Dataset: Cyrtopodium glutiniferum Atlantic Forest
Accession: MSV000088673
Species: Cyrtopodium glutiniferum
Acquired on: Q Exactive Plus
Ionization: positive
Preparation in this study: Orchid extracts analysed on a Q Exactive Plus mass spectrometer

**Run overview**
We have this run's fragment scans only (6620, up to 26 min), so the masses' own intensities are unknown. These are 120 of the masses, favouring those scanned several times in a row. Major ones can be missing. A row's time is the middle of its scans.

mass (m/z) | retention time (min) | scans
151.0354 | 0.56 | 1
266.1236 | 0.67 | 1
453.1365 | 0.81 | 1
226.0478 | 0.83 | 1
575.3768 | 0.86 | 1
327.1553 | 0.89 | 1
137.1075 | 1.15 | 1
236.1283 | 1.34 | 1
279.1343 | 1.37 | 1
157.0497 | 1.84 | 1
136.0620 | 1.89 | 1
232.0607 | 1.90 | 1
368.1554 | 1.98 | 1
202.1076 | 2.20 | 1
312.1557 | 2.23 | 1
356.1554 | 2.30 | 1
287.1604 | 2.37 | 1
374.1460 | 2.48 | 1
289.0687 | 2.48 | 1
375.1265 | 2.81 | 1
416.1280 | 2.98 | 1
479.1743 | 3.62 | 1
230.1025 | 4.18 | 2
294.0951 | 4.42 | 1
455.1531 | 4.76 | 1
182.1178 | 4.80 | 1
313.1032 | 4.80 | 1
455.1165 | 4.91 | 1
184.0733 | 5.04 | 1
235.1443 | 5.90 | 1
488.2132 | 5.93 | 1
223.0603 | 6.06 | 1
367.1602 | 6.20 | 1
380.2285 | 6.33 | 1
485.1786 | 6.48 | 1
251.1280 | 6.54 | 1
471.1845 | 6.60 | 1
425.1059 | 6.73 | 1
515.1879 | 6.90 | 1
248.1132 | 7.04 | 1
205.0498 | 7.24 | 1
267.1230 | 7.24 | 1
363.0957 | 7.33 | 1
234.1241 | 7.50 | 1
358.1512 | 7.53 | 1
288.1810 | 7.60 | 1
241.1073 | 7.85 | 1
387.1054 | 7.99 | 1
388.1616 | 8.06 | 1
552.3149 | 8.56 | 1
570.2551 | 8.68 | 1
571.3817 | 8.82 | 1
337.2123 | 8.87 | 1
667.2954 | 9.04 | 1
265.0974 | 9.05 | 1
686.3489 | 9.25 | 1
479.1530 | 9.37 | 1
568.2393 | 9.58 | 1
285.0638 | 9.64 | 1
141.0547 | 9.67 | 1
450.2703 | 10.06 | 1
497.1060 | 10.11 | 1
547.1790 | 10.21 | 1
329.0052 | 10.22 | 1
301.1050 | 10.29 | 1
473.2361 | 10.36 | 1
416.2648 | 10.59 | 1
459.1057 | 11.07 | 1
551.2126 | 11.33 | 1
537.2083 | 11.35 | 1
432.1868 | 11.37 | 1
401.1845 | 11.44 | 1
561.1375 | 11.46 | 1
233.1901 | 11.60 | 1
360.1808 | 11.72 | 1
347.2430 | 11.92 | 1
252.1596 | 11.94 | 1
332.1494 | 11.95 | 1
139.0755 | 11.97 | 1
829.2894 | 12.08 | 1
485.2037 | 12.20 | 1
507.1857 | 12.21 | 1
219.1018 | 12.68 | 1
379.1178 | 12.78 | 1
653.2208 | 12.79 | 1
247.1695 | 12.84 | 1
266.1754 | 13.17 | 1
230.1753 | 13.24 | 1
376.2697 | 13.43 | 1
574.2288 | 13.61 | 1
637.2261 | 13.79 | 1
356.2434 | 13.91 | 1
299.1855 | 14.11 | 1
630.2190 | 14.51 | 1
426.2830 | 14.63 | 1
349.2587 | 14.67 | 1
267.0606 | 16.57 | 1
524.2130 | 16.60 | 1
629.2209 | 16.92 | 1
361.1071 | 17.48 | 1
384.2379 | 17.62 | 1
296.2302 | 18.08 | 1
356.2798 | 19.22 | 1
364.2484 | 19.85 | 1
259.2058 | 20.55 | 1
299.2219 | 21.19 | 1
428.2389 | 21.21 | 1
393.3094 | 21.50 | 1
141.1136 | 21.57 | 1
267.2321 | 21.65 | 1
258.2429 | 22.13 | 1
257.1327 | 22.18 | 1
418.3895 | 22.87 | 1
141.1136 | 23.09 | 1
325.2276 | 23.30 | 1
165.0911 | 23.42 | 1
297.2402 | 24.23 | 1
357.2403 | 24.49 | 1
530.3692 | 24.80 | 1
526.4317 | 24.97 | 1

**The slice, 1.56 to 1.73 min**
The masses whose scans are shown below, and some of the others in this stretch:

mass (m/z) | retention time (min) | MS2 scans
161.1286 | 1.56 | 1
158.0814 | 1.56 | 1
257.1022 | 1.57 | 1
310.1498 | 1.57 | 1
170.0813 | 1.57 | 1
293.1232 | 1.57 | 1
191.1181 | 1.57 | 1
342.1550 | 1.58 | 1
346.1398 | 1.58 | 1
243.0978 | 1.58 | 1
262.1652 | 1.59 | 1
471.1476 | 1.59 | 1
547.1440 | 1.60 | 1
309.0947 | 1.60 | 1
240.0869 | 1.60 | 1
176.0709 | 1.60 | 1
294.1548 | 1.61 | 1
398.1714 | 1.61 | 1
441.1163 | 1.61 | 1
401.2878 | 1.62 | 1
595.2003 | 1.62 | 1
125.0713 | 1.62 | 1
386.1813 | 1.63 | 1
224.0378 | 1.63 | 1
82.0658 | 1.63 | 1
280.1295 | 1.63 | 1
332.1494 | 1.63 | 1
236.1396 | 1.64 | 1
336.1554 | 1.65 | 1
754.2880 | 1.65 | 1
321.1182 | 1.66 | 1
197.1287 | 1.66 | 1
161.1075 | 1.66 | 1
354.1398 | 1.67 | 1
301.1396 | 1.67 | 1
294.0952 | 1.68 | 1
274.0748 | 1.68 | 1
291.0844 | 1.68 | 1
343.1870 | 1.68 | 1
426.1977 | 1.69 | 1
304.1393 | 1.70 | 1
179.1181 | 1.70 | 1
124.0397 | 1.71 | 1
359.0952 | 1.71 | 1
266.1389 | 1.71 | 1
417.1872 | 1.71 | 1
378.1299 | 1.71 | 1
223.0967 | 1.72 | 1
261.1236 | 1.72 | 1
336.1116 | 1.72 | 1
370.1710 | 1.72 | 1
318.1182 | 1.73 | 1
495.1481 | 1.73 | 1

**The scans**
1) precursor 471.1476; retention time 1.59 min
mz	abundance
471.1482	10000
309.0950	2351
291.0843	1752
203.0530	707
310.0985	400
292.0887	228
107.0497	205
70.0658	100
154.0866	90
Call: Ion C19H28NaO12+, likely [M+Na]+ of C19H28O12; structure open.
Peaks: m/z 107.0497 C7H7O+ | m/z 203.0530 C6H12NaO6+ | m/z 291.0843 C13H16NaO6+ | m/z 309.0950 C13H18NaO7+ | m/z 471.1482 C19H28NaO12+ (precursor)

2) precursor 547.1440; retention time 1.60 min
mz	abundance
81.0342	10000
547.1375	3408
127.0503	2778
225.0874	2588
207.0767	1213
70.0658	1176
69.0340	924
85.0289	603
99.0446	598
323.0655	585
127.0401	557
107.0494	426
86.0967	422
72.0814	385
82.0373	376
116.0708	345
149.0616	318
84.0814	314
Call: Tentatively Cc1cn(C2CC(O)C(COP(=O)(O)OC3CC(n4cc(C)c(=O)[nH]c4=O)OC3CO)O2)c(=O)[nH]c1=O (C20H27N4O12P, [M+H]+).
Peaks: m/z 69.0340 C4H5O+ | m/z 70.0658 C4H8N+ | m/z 81.0342 C5H5O+ | m/z 85.0289 C4H5O2+ | m/z 86.0967 C5H12N+ | m/z 99.0446 C5H7O2+ | m/z 127.0401 C6H7O3+ | m/z 127.0503 C5H7N2O2+ | m/z 207.0767 C10H11N2O3+ | m/z 225.0874 C10H13N2O4+ | m/z 323.0655 C10H16N2O8P+

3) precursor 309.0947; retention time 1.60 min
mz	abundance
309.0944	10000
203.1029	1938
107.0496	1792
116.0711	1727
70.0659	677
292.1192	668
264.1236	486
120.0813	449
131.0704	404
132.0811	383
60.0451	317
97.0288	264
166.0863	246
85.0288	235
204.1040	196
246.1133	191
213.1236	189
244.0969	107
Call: By mass alone: 132.0811 C9H10N+, 131.0704 C6H11O3+, 120.0813 C8H10N+, 116.0711 C5H10NO2+, 107.0496 C7H7O+, 97.0288 C5H5O2+, 85.0288 C4H5O2+, 60.0451 C2H6NO+. Possible markers: 120.0813 (phenylalanine immonium).

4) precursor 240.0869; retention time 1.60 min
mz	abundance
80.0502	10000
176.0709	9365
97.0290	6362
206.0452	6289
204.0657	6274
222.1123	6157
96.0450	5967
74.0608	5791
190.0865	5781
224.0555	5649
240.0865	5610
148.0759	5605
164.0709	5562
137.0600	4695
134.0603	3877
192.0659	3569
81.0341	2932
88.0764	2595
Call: Composition C11H14NO5+; not identified further.
Peaks: m/z 74.0608 C3H8NO+ | m/z 80.0502 C5H6N+ | m/z 81.0341 C5H5O+ | m/z 88.0764 C4H10NO+ | m/z 96.0450 C5H6NO+ | m/z 97.0290 C5H5O2+ | m/z 134.0603 C8H8NO+ | m/z 137.0600 C8H9O2+ | m/z 148.0759 C9H10NO+ (C2H4O4 lost) | m/z 164.0709 C9H10NO2+ (C2H4O3 lost) | m/z 176.0709 C10H10NO2+ (CH2O2 + H2O lost) | m/z 192.0659 C10H10NO3+ (CH4O2 lost) | m/z 204.0657 C11H10NO3+ (2 H2O lost) | m/z 206.0452 C10H8NO4+ | m/z 224.0555 C10H10NO5+ (CH4 lost) | m/z 240.0865 C11H14NO5+ (precursor)

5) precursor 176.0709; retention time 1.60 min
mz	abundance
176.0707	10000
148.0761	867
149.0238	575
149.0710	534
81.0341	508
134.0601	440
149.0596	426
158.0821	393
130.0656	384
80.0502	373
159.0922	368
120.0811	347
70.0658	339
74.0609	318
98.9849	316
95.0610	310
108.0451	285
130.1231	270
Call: Composition C10H10NO2+; not identified further. This scan alone may not settle the call.
Peaks: m/z 80.0502 C5H6N+ (C5H4O2 lost) | m/z 81.0341 C5H5O+ (C5H5NO lost) | m/z 108.0451 C6H6NO+ (C4H4O lost) | m/z 120.0811 C8H10N+ (C2O2 lost) | m/z 130.0656 C9H8N+ (CH2O2 lost) | m/z 134.0601 C8H8NO+ (C2H2O lost) | m/z 148.0761 C9H10NO+ (CO lost) | m/z 149.0596 C9H9O2+ (HCN lost) | m/z 176.0707 C10H10NO2+ (precursor)

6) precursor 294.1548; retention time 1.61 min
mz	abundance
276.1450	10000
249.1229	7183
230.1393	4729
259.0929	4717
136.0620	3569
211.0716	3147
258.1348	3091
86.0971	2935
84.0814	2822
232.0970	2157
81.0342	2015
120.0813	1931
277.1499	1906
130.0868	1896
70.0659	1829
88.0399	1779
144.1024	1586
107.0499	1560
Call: Composition C12H24NO7+; not identified further.
Peaks: m/z 70.0659 C4H8N+ | m/z 81.0342 C5H5O+ | m/z 84.0814 C5H10N+ | m/z 86.0971 C5H12N+ | m/z 88.0399 C3H6NO2+ | m/z 107.0499 C7H7O+ | m/z 120.0813 C8H10N+ | m/z 130.0868 C6H12NO2+ | m/z 136.0620 C4H10NO4+ | m/z 144.1024 C7H14NO2+ | m/z 230.1393 C11H20NO4+ (CH2O2 + H2O lost) | m/z 258.1348 C12H20NO5+ (2 H2O lost) | m/z 276.1450 C12H22NO6+ (H2O lost)

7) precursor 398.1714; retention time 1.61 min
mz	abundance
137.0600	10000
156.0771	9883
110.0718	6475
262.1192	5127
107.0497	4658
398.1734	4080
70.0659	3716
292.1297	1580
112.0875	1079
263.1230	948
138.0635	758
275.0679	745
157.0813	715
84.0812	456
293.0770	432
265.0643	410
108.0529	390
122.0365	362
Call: Ion C21H24N3O5+, likely [M+H]+ of C21H23N3O5; structure open.
Peaks: m/z 70.0659 C4H8N+ | m/z 84.0812 C5H10N+ | m/z 107.0497 C7H7O+ | m/z 110.0718 C5H8N3+ | m/z 112.0875 C5H10N3+ | m/z 137.0600 C8H9O2+ | m/z 156.0771 C6H10N3O2+ | m/z 262.1192 C13H16N3O3+ | m/z 275.0679 C13H11N2O5+ | m/z 292.1297 C14H18N3O4+ | m/z 398.1734 C21H24N3O5+ (precursor)

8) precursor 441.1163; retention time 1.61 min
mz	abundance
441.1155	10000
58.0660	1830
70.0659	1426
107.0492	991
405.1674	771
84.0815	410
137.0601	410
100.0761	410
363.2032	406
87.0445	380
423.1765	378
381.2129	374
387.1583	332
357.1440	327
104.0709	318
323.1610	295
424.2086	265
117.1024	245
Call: By mass alone: 117.1024 C5H13N2O+, 107.0492 C7H7O+, 104.0709 C4H10NO2+, 100.0761 C5H10NO+, 87.0445 C4H7O2+, 84.0815 C5H10N+, 70.0659 C4H8N+. Possible markers: 84.0815 (lysine or pipecolate immonium), 70.0659 (proline immonium).

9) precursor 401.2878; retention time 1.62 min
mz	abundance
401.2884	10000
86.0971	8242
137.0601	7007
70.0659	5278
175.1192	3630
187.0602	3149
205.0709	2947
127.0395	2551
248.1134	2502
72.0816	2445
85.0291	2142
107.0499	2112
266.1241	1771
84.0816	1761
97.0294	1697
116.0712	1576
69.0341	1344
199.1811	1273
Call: Tentative composition C18H37N6O4+.
Structure candidates for C18H36N6O4 [M+H]+, most likely first: leucylisoleucylarginine, CCC(C)C(NC(=O)C(N)CC(C)C)C(=O)NC(CCCN=C(N)N)C(=O)O, p=14% | leucylleucylarginine, CC(C)CC(N)C(=O)NC(CC(C)C)C(=O)NC(CCCN=C(N)N)C(=O)O, p=6% | isoleucylleucylarginine, CCC(C)C(N)C(=O)NC(CC(C)C)C(=O)NC(CCCN=C(N)N)C(=O)O, p=4% | other, p=76%
Peaks: m/z 69.0341 C4H5O+ | m/z 70.0659 C4H8N+ | m/z 72.0816 C4H10N+ | m/z 84.0816 C5H10N+ | m/z 85.0291 C4H5O2+ | m/z 86.0971 C5H12N+ | m/z 97.0294 C5H5O2+ | m/z 107.0499 C7H7O+ | m/z 116.0712 C5H10NO2+ | m/z 127.0395 C6H7O3+ | m/z 137.0601 C8H9O2+ | m/z 175.1192 C6H15N4O2+ | m/z 187.0602 C6H9N3O4+• | m/z 199.1811 C11H23N2O+ | m/z 401.2884 C18H37N6O4+ (precursor)

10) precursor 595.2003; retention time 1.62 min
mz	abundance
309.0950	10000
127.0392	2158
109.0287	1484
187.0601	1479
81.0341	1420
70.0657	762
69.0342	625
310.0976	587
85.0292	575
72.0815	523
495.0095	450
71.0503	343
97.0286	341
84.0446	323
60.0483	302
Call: Ion C26H36NaO14+, likely [2M+Na]+ of C13H18O7; structure open. Another ion of the same compound would help confirm this.
Peaks: m/z 69.0342 C4H5O+ | m/z 81.0341 C5H5O+ | m/z 85.0292 C4H5O2+ | m/z 109.0287 C6H5O2+ | m/z 127.0392 C6H7O3+ | m/z 187.0601 C8H11O5+ | m/z 309.0950 C13H18NaO7+

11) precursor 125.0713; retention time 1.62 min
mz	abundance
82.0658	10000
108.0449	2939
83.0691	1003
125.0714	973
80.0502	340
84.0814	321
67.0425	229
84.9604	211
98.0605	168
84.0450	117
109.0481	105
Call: Composition C6H9N2O+; not identified further.
Peaks: m/z 82.0658 C5H8N+ (HNCO lost) | m/z 108.0449 C6H6NO+ (NH3 lost) | m/z 125.0714 C6H9N2O+ (precursor)

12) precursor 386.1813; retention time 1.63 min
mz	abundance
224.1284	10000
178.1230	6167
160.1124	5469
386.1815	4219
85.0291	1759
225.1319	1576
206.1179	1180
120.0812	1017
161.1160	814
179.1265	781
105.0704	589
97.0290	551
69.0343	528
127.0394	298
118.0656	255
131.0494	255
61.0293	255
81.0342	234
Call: Ion C18H28NO8+, likely [M+H]+ of C18H27NO8; structure open. Likely class: Carboxylic acids and derivatives.
Structure candidates for C18H27NO8 [M+H]+, most likely first: CC(CNC(Cc1ccccc1)C(=O)O)OC1OC(CO)C(O)C(O)C1O (in silico), p=21% | other, p=79%
Peaks: m/z 69.0343 C4H5O+ | m/z 85.0291 C4H5O2+ | m/z 97.0290 C5H5O2+ | m/z 105.0704 C8H9+ | m/z 120.0812 C8H10N+ | m/z 160.1124 C11H14N+ | m/z 178.1230 C11H16NO+ | m/z 206.1179 C12H16NO2+ | m/z 224.1284 C12H18NO3+ | m/z 386.1815 C18H28NO8+ (precursor)

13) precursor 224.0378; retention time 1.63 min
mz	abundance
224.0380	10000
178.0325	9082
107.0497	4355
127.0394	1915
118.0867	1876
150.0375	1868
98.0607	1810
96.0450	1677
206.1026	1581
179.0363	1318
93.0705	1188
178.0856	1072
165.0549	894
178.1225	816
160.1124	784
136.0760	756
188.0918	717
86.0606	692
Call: Tentative composition C10H10NO3S+.
Peaks: m/z 93.0705 C7H9+ | m/z 96.0450 C5H6NO+ | m/z 107.0497 C7H7O+ | m/z 127.0394 C6H7O3+ (C4H3NS lost) | m/z 136.0760 C8H10NO+ (C2O2S lost) | m/z 150.0375 C8H8NS+ (C2H2O3 lost) | m/z 165.0549 C9H9O3+ (CHNS lost) | m/z 178.0325 C9H8NOS+ (CH2O2 lost) | m/z 224.0380 C10H10NO3S+ (precursor)

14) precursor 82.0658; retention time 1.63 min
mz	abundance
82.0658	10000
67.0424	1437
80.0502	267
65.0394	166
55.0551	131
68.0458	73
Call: Composition C5H8N+; not identified further.
Structure candidates for C5H7N [M+H]+, most likely first: 2-Methyl-1H-pyrrole, Cc1ccc[nH]1, p=14% | 1-Methylpyrrole, Cn1cccc1, p=6% | other, p=80%
Peaks: m/z 55.0551 C4H7+ (HCN lost) | m/z 65.0394 C5H5+ (NH3 lost) | m/z 82.0658 C5H8N+ (precursor)

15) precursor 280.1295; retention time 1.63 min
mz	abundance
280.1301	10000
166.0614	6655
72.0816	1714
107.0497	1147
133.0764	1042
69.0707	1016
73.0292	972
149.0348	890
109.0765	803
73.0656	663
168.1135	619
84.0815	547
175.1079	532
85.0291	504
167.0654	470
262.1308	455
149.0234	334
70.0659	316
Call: Tentative composition C13H18N3O4+.
Peaks: m/z 69.0707 C5H9+ | m/z 70.0659 C4H8N+ | m/z 72.0816 C4H10N+ | m/z 73.0292 C3H5O2+ | m/z 73.0656 C4H9O+ | m/z 84.0815 C5H10N+ | m/z 85.0291 C4H5O2+ | m/z 107.0497 C7H7O+ | m/z 109.0765 C6H9N2+ | m/z 133.0764 C8H9N2+ | m/z 149.0234 C8H5O3+ | m/z 149.0348 C7H5N2O2+ | m/z 166.0614 C7H8N3O2+ | m/z 168.1135 C8H14N3O+ | m/z 175.1079 C7H15N2O3+ | m/z 280.1301 C13H18N3O4+ (precursor)

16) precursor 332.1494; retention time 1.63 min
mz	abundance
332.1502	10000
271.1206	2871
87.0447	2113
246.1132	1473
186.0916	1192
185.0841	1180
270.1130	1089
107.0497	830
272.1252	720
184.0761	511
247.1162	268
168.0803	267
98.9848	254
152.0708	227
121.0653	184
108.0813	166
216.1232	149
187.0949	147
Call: Losses from the precursor: C6H10O4 to 186.0916. By mass alone: 152.0708 C8H10NO2+, 121.0653 C8H9O+, 108.0813 C7H10N+, 107.0497 C7H7O+, 87.0447 C4H7O2+.

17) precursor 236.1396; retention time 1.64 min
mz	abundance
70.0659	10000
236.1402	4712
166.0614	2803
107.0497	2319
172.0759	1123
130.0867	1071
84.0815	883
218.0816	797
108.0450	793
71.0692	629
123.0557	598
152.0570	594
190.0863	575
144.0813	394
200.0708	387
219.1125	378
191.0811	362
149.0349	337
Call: Composition C12H18N3O2+; not identified further.
Peaks: m/z 70.0659 C4H8N+ | m/z 84.0815 C5H10N+ | m/z 107.0497 C7H7O+ | m/z 108.0450 C6H6NO+ | m/z 123.0557 C6H7N2O+ | m/z 130.0867 C6H12NO2+ | m/z 166.0614 C7H8N3O2+ (C5H10 lost) | m/z 172.0759 C11H10NO+ | m/z 190.0863 C11H12NO2+ (CH6N2 lost) | m/z 236.1402 C12H18N3O2+ (precursor)

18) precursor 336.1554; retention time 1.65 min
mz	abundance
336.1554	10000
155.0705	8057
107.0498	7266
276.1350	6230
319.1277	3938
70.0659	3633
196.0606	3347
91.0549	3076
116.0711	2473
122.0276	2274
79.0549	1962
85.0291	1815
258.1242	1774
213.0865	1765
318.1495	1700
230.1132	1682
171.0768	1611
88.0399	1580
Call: Tentative composition C16H22N3O5+.
Peaks: m/z 70.0659 C4H8N+ | m/z 79.0549 C6H7+ | m/z 85.0291 C4H5O2+ | m/z 88.0399 C3H6NO2+ | m/z 91.0549 C7H7+ | m/z 107.0498 C7H7O+ | m/z 116.0711 C5H10NO2+ | m/z 155.0705 C8H11O3+ | m/z 171.0768 C7H11N2O3+ | m/z 196.0606 C9H10NO4+ | m/z 258.1242 C14H16N3O2+ (C2H6O3 lost) | m/z 276.1350 C14H18N3O3+ (C2H4O2 lost) | m/z 336.1554 C16H22N3O5+ (precursor)

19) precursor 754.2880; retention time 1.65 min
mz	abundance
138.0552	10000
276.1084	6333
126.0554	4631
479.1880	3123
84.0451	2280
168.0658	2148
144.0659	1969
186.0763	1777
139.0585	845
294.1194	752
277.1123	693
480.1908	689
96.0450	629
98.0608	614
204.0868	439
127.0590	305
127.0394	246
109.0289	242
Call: Tentatively CC(=O)NC1C(OC2C(CO)OC(O)C(NC(C)=O)C2OC(C)C(=O)O)OC(CO)C(OC2OC(CO)C(O)C(OC(C)C(=O)O)C2NC(C)=O)C1O or a related isomer (C30H49N3O20, [M+H-H2O]+).
Structure candidates for C30H49N3O20 [M+H-H2O]+, most likely first: CC(=O)NC1C(OC2C(CO)OC(O)C(NC(C)=O)C2OC(C)C(=O)O)OC(CO)C(OC2OC(CO)C(O)C(OC(C)C(=O)O)C2NC(C)=O)C1O, p=12% | other, p=88%
Peaks: m/z 84.0451 C4H6NO+ | m/z 96.0450 C5H6NO+ | m/z 98.0608 C5H8NO+ | m/z 126.0554 C6H8NO2+ | m/z 138.0552 C7H8NO2+ | m/z 144.0659 C6H10NO3+ | m/z 168.0658 C8H10NO3+ | m/z 186.0763 C8H12NO4+ | m/z 204.0868 C8H14NO5+ | m/z 276.1084 C11H18NO7+ | m/z 294.1194 C11H20NO8+ | m/z 479.1880 C19H31N2O12+

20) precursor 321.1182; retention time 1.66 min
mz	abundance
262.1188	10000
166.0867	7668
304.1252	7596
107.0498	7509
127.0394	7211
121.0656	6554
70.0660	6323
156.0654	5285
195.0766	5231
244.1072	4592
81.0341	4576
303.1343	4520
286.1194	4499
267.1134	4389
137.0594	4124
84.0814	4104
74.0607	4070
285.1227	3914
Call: By mass alone: 127.0394 C6H7O3+, 121.0656 C8H9O+, 107.0498 C7H7O+, 84.0814 C5H10N+, 81.0341 C5H5O+, 74.0607 C3H8NO+. Possible markers: 84.0814 (lysine or pipecolate immonium).

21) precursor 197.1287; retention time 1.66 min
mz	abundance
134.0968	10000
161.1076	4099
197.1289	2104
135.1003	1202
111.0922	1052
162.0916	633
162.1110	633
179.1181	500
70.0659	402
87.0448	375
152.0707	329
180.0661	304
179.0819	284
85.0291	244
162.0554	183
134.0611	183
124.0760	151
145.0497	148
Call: Composition C10H17N2O2+; not identified further.
Peaks: m/z 70.0659 C4H8N+ | m/z 111.0922 C6H11N2+ (C4H6O2 lost) | m/z 134.0968 C9H12N+ (CH5NO2 lost) | m/z 161.1076 C10H13N2+ (2 H2O lost) | m/z 162.0916 C10H12NO+ (H2O + NH3 lost) | m/z 179.1181 C10H15N2O+ (H2O lost) | m/z 197.1289 C10H17N2O2+ (precursor)

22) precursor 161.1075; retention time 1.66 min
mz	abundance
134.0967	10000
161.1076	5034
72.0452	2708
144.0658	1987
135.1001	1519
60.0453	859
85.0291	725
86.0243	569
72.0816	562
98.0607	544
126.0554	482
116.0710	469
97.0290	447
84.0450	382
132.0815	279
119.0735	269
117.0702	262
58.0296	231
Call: Tentative composition C10H13N2+. May be an in-source fragment.
Peaks: m/z 72.0816 C4H10N+ (C6H3N lost) | m/z 134.0967 C9H12N+ (HCN lost) | m/z 161.1076 C10H13N2+ (precursor)

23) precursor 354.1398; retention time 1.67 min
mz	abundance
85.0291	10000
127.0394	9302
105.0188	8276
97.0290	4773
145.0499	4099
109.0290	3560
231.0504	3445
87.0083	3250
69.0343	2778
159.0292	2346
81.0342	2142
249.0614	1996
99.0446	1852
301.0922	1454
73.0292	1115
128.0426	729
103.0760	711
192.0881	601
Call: Ion C13H24NO10+, likely [M+NH4]+ of C13H20O10; structure open.
Peaks: m/z 69.0343 C4H5O+ | m/z 73.0292 C3H5O2+ | m/z 81.0342 C5H5O+ | m/z 85.0291 C4H5O2+ | m/z 87.0083 C3H3O3+ | m/z 97.0290 C5H5O2+ | m/z 99.0446 C5H7O2+ | m/z 103.0760 C5H11O2+ | m/z 105.0188 C3H5O4+ | m/z 109.0290 C6H5O2+ | m/z 127.0394 C6H7O3+ | m/z 145.0499 C6H9O4+ | m/z 159.0292 C6H7O5+ | m/z 192.0881 C7H14NO5+ | m/z 249.0614 C9H13O8+ | m/z 301.0922 C13H17O8+ (2 H2O + NH3 lost)

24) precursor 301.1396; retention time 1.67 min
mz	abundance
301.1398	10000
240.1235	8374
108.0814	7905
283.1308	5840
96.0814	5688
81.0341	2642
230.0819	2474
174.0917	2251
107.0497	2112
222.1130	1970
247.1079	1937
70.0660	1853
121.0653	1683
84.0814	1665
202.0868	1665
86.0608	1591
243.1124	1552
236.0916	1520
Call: Ion C13H21N2O6+, likely [M+H]+ of C13H20N2O6; structure open.
Peaks: m/z 70.0660 C4H8N+ | m/z 81.0341 C5H5O+ | m/z 84.0814 C5H10N+ | m/z 86.0608 C4H8NO+ | m/z 96.0814 C6H10N+ | m/z 107.0497 C7H7O+ | m/z 108.0814 C7H10N+ | m/z 121.0653 C8H9O+ | m/z 174.0917 C11H12NO+ | m/z 202.0868 C12H12NO2+ | m/z 222.1130 C12H16NO3+ (CH5NO3 lost) | m/z 230.0819 C13H12NO3+ | m/z 240.1235 C12H18NO4+ (CH3NO2 lost) | m/z 247.1079 C13H15N2O3+ (3 H2O lost) | m/z 283.1308 C13H19N2O5+ (H2O lost) | m/z 301.1398 C13H21N2O6+ (precursor)

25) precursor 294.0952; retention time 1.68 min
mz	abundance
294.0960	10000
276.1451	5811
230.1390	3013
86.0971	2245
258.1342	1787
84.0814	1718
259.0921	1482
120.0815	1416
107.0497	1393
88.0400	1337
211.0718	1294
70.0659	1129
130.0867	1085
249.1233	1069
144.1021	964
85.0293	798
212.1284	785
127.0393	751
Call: Tentative composition C12H17NNaO6+. Another ion of the same compound would help confirm this.
Peaks: m/z 70.0659 C4H8N+ | m/z 84.0814 C5H10N+ | m/z 85.0293 C4H5O2+ | m/z 86.0971 C5H12N+ | m/z 88.0400 C3H6NO2+ | m/z 107.0497 C7H7O+ | m/z 120.0815 C8H10N+ | m/z 127.0393 C6H7O3+ | m/z 130.0867 C6H12NO2+ | m/z 144.1021 C7H14NO2+ | m/z 294.0960 C12H17NNaO6+ (precursor)

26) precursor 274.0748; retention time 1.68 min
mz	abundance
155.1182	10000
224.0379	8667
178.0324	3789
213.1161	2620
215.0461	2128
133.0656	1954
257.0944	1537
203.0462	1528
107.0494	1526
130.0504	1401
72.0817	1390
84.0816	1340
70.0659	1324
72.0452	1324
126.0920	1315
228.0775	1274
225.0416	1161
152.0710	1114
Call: By mass alone: 152.0710 C8H10NO2+, 130.0504 C5H8NO3+, 126.0920 C7H12NO+, 107.0494 C7H7O+, 70.0659 C4H8N+.

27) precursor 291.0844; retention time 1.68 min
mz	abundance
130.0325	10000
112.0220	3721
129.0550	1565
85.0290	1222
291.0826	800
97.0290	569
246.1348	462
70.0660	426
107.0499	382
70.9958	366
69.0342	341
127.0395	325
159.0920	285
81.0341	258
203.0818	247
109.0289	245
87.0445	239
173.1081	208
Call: Composition C13H16NaO6+; not identified further. Another ion of the same compound would help confirm this. Some main peaks are unassigned, so the spectrum may be mixed.

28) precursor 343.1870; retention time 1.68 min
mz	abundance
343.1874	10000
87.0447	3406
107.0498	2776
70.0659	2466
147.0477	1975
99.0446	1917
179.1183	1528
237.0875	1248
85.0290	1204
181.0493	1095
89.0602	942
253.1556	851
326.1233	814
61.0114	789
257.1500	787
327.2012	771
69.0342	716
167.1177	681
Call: By mass alone: 107.0498 C7H7O+, 99.0446 C5H7O2+, 89.0602 C4H9O2+, 87.0447 C4H7O2+, 85.0290 C4H5O2+, 69.0342 C4H5O+. Possible markers: 89.0602 (polyethylene glycol unit).

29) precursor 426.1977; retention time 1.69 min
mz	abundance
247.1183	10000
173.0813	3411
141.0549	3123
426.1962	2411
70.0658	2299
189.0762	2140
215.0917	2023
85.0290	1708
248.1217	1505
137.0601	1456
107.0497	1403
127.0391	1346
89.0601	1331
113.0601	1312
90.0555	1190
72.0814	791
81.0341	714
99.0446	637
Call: Tentative composition C17H32NO11+. Another ion of the same compound would help confirm this.
Peaks: m/z 70.0658 C4H8N+ | m/z 72.0814 C4H10N+ | m/z 81.0341 C5H5O+ | m/z 85.0290 C4H5O2+ | m/z 89.0601 C4H9O2+ | m/z 90.0555 C3H8NO2+ | m/z 99.0446 C5H7O2+ | m/z 107.0497 C7H7O+ | m/z 113.0601 C6H9O2+ | m/z 127.0391 C6H7O3+ | m/z 137.0601 C8H9O2+ | m/z 141.0549 C7H9O3+ | m/z 173.0813 C8H13O4+ | m/z 189.0762 C8H13O5+ | m/z 215.0917 C10H15O5+ | m/z 247.1183 C11H19O6+ | m/z 426.1962 C17H32NO11+ (precursor)

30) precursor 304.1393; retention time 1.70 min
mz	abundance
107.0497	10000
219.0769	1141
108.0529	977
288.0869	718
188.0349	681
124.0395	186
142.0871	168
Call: Ion C13H22NO7+, likely [M+NH4]+ of C13H18O7; structure open.
Structure candidates for C13H18O7 [M+NH4]+, most likely first: Salicin, OCc1ccccc1OC1OC(CO)C(O)C(O)C1O, p=20% | Gastrodin, OCc1ccc(OC2OC(CO)C(O)C(O)C2O)cc1, p=6% | 2-hydroxybenzyl beta-d-glucopyranoside, OCC1OC(OCc2ccccc2O)C(O)C(O)C1O, p=5% | other, p=69%
Peaks: m/z 107.0497 C7H7O+ | m/z 188.0349 C10H6NO3+

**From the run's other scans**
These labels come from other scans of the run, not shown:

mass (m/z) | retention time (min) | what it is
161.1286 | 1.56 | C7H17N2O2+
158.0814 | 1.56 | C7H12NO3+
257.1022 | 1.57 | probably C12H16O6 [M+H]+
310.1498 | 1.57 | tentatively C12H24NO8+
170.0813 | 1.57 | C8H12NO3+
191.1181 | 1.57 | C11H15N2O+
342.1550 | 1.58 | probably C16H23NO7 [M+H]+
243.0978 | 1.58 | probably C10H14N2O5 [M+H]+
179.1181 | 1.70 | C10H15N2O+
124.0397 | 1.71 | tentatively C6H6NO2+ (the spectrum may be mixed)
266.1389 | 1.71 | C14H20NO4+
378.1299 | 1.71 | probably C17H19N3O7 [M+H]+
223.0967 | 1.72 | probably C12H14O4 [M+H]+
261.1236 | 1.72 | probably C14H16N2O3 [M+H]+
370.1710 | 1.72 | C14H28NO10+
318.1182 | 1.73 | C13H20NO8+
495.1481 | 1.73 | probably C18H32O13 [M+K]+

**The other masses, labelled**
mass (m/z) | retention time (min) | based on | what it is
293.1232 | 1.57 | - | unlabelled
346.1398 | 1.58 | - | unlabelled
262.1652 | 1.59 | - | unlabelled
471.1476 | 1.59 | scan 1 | probably C19H28O12 [M+Na]+
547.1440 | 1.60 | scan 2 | tentatively Cc1cn(C2CC(O)C(COP(=O)(O)OC3CC(n4cc(C)c(=O)[nH]c4=O)OC3CO)O2)c(=O)[nH]c1=O, C20H27N4O12P [M+H]+
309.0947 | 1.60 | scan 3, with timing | probably [M+Na]+ of the molecule that gives 595.2003 (C13H18O7)
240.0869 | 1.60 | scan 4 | C11H14NO5+
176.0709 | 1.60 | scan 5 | probably C10H10NO2+
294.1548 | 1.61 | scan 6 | C12H24NO7+
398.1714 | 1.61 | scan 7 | probably C21H23N3O5 [M+H]+
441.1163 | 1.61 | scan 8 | unlabelled
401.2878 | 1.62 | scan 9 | tentatively C18H37N6O4+
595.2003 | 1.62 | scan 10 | probably C13H18O7 [2M+Na]+
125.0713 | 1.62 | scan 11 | C6H9N2O+
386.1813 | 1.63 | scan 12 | probably C18H27NO8 [M+H]+
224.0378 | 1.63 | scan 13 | tentatively C10H10NO3S+
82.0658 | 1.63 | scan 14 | C5H8N+
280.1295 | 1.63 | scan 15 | tentatively C13H18N3O4+
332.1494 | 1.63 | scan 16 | unlabelled
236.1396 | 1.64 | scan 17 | C12H18N3O2+
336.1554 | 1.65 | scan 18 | tentatively C16H22N3O5+
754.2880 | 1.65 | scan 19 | tentatively CC(=O)NC1C(OC2C(CO)OC(O)C(NC(C)=O)C2OC(C)C(=O)O)OC(CO)C(OC2OC(CO)C(O)C(OC(C)C(=O)O)C2NC(C)=O)C1O or an isomer, C30H49N3O20 [M+H-H2O]+
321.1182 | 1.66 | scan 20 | unlabelled
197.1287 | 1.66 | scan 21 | C10H17N2O2+
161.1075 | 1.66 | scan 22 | tentatively C10H13N2+
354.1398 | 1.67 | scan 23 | probably C13H20O10 [M+NH4]+
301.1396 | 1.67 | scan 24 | probably C13H20N2O6 [M+H]+
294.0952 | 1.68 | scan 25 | tentatively C12H17NNaO6+
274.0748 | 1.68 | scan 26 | unlabelled
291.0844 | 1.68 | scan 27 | probably C13H16NaO6+ (the spectrum may be mixed)
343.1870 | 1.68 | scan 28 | unlabelled
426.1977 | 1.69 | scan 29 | tentatively C17H32NO11+
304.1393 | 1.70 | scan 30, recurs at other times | probably C13H18O7 [M+NH4]+ (perhaps background, or a peak's tail)
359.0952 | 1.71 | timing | probably [M+Na]+ of the molecule that gives 354.1398 (C13H20O10)
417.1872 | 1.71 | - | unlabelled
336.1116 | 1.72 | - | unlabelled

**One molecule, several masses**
- At 1.62 min, 2 masses probably come from one molecule, C13H18O7: 595.2003 [2M+Na]+ and 309.0947 [M+Na]+.
- At 1.67 min, 2 masses probably come from one molecule, C13H20O10: 354.1398 [M+NH4]+ and 359.0952 [M+Na]+.